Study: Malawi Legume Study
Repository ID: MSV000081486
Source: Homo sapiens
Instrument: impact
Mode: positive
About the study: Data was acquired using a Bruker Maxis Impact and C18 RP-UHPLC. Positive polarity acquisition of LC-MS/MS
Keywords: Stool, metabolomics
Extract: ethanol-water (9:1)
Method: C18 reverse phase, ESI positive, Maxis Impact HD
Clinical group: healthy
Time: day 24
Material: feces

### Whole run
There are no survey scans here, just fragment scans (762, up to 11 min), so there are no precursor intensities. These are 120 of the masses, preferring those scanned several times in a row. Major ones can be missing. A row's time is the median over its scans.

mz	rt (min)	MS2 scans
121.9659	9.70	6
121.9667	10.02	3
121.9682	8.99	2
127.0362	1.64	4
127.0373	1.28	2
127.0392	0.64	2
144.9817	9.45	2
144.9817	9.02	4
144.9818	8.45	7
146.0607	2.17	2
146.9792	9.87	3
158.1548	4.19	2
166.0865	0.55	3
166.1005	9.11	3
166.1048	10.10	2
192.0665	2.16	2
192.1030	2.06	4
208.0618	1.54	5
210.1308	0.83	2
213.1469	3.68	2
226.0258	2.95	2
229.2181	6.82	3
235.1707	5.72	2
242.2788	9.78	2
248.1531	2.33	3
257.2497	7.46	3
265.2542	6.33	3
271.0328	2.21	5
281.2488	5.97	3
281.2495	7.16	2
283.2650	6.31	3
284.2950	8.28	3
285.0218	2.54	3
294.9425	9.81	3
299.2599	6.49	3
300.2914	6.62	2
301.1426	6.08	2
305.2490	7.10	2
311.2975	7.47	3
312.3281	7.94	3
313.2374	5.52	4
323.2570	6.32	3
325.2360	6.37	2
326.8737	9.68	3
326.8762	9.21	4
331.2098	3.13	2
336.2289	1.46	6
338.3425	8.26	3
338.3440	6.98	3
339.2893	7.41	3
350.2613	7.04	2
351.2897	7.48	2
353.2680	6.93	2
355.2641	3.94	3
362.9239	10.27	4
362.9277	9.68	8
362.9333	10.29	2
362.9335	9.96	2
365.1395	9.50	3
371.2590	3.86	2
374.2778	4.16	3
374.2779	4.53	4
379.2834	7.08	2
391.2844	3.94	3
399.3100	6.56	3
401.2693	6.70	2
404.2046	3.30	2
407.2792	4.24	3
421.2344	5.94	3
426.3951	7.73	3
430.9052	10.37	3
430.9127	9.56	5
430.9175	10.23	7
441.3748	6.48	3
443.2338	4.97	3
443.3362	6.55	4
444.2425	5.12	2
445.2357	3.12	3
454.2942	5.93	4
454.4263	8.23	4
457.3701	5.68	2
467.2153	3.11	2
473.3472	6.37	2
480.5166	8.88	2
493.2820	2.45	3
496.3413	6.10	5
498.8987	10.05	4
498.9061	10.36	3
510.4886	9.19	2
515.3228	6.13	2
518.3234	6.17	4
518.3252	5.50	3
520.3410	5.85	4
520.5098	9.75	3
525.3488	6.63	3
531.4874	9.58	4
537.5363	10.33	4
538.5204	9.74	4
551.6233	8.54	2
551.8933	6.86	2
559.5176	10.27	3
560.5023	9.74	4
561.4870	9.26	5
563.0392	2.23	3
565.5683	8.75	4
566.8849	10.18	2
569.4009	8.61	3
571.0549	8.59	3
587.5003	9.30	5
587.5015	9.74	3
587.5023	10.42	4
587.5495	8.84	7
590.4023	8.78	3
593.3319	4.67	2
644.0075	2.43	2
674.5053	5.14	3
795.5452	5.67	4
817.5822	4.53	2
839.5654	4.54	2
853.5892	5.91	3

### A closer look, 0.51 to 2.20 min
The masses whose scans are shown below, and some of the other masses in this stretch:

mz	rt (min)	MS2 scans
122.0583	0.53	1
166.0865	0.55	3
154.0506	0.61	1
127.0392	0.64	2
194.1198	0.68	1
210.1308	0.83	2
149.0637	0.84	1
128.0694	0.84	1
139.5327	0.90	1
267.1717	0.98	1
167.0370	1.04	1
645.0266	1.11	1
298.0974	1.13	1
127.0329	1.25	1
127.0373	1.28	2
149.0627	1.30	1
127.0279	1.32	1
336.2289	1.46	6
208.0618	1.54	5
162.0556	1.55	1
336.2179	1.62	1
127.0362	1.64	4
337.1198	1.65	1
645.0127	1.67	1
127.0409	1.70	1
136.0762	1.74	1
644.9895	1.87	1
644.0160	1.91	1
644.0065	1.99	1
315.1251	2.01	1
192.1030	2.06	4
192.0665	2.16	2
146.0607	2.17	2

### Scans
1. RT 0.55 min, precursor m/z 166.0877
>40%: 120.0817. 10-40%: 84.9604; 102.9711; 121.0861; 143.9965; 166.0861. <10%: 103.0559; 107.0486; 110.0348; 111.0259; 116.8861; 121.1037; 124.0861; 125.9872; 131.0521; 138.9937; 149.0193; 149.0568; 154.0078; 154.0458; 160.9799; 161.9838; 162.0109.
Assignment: [M+H]+ of C9H11NO2, probably Phenylalanine, NC(Cc1ccccc1)C(=O)O. Confidence 0.84. Class: Carboxylic acids and derivatives. This scan alone may not settle the call.
Structure candidates for C9H11NO2 [M+H]+, most likely first: Phenylalanine, NC(Cc1ccccc1)C(=O)O (84%); something else (16%)

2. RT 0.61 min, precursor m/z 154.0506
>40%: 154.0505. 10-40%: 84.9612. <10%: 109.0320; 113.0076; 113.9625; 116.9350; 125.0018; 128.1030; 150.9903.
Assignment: Tentative composition C7H8NO3+. This scan alone may not settle the call.

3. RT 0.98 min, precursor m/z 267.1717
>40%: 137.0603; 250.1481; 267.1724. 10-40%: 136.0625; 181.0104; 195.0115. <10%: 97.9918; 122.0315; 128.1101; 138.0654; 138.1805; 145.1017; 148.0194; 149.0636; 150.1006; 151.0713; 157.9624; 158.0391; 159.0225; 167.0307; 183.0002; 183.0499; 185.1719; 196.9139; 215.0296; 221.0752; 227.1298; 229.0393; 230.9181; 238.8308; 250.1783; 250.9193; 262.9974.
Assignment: Tentative composition C14H23N2O3+. This scan alone may not settle the call.

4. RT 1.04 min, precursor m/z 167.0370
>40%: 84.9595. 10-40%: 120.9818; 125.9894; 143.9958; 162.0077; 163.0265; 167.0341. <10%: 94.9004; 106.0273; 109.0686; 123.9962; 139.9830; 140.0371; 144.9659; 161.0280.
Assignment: Probably not a sample metabolite as such: calcium adduct ion, CaC5H9N3O+. Confidence 0.62.

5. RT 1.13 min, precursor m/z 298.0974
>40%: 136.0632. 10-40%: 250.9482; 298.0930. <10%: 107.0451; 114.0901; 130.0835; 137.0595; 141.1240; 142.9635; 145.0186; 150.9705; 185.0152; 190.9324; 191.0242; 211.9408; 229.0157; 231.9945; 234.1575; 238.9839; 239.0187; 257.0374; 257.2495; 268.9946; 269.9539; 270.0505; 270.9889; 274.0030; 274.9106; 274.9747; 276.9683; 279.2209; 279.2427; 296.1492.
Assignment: Likely formula C11H15N5O3S ([M+H]+, ion C11H16N5O3S+). This scan alone may not settle the call. Confidence 0.78.
Structure candidates for C11H15N5O3S [M+H]+, most likely first: 5'-methylthioadenosine, CSCC1OC(n2cnc3c(N)ncnc32)C(O)C1O (23%); CSC1C(O)C(CO)OC1n1cnc2c(N)ncnc21 (5%); something else (72%)

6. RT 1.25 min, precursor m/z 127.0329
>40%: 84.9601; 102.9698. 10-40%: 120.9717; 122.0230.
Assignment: Likely inorganic or metal-containing ion. This scan alone may not settle the call. Confidence 0.57.

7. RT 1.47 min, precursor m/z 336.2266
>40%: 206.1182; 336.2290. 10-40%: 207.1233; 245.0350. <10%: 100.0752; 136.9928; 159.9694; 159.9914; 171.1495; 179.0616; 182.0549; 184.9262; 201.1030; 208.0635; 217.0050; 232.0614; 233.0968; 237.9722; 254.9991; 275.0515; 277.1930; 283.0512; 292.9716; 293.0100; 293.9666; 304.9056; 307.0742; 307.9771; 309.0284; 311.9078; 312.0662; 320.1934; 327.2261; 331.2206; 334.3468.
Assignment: Ion formula C18H30N3O3+; adduct and structure open. This scan alone may not settle the call.

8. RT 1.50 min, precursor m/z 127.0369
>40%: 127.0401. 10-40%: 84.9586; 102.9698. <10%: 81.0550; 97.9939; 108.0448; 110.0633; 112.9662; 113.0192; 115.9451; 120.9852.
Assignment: Likely inorganic or metal-containing ion. Confidence 0.80.

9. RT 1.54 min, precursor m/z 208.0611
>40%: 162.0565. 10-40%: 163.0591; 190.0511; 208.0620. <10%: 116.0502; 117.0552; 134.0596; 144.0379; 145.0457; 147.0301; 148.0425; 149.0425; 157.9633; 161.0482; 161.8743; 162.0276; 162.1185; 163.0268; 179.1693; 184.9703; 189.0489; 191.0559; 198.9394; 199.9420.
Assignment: Ion formula C10H10NO4+; adduct and structure open. This scan alone may not settle the call.

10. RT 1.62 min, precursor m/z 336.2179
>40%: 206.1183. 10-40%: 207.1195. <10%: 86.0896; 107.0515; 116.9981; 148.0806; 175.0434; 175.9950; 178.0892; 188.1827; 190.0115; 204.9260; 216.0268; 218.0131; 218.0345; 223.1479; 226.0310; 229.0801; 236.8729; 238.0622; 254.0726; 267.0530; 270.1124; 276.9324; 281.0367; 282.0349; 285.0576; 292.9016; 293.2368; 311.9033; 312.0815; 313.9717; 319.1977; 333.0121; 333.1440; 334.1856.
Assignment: Tentative composition C19H30NO4+. Confidence 0.57.

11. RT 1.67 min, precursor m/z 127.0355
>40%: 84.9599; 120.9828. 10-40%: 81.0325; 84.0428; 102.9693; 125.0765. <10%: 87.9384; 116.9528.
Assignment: Likely inorganic or metal-containing ion. Confidence 0.80.

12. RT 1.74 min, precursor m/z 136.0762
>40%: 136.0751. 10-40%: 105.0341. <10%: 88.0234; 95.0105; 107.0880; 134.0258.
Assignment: Ion formula C8H10NO+; adduct and structure open.

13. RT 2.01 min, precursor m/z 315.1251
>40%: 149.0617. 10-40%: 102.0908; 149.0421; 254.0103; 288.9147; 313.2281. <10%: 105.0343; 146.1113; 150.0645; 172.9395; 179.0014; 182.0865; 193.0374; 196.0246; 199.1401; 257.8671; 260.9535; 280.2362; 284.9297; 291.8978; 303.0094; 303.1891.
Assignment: Tentative composition C18H19O5+. This scan alone may not settle the call. Some main peaks are unassigned, so the spectrum may be mixed.

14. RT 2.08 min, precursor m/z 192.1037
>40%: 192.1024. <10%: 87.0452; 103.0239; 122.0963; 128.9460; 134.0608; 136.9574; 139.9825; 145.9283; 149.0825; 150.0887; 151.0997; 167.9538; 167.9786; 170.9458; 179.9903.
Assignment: Tentative composition C11H14NO2+. This scan alone may not settle the call.

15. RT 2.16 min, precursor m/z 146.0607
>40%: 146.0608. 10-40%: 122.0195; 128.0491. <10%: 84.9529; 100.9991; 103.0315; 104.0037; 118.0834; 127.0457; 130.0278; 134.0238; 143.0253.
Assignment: Tentative composition C9H8NO+. May be an in-source fragment.

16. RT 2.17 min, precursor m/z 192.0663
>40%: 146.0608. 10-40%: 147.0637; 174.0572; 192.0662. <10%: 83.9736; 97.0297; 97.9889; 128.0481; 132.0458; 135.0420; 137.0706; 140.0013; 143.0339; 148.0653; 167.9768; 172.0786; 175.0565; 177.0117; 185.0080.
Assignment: Tentatively (2-oxo-2,3-dihydro-1H-indol-3-yl)acetic acid, O=C(O)CC1C(O)=Nc2ccccc21 (C10H9NO3, [M+H]+). This scan alone may not settle the call. Confidence 0.56.
Structure candidates for C10H9NO3 [M+H]+, most likely first: (2-oxo-2,3-dihydro-1H-indol-3-yl)acetic acid, O=C(O)CC1C(O)=Nc2ccccc21 (56%); 5-hydroxyindole-3-acetic acid, O=C(O)Cc1c[nH]c2ccc(O)cc12 (4%); something else (40%)

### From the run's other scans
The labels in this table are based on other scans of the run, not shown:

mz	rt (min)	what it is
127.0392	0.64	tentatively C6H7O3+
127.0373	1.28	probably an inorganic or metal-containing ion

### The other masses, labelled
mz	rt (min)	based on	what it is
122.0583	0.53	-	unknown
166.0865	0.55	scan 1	likely Phenylalanine, C9H11NO2 [M+H]+
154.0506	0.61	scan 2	tentatively C7H8NO3+
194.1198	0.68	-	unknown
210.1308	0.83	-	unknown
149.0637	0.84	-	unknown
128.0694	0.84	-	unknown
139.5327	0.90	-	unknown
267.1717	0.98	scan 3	tentatively C14H23N2O3+
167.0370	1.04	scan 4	probably a calcium adduct ion
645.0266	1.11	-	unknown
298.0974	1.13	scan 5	probably C11H15N5O3S [M+H]+
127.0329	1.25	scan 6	probably an inorganic or metal-containing ion
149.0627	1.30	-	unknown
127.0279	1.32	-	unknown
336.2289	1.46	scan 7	probably C18H30N3O3+
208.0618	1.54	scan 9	probably C10H10NO4+
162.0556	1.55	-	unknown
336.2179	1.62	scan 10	tentatively C19H30NO4+
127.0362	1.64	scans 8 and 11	probably an inorganic or metal-containing ion
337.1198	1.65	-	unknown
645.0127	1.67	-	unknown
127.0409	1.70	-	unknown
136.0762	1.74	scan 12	probably C8H10NO+
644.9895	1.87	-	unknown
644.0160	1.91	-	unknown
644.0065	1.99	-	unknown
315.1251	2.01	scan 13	tentatively C18H19O5+ (the spectrum may be mixed)
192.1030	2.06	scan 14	tentatively C11H14NO2+
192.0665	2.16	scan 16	tentatively (2-oxo-2,3-dihydro-1H-indol-3-yl)acetic acid, C10H9NO3 [M+H]+
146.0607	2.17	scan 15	tentatively C9H8NO+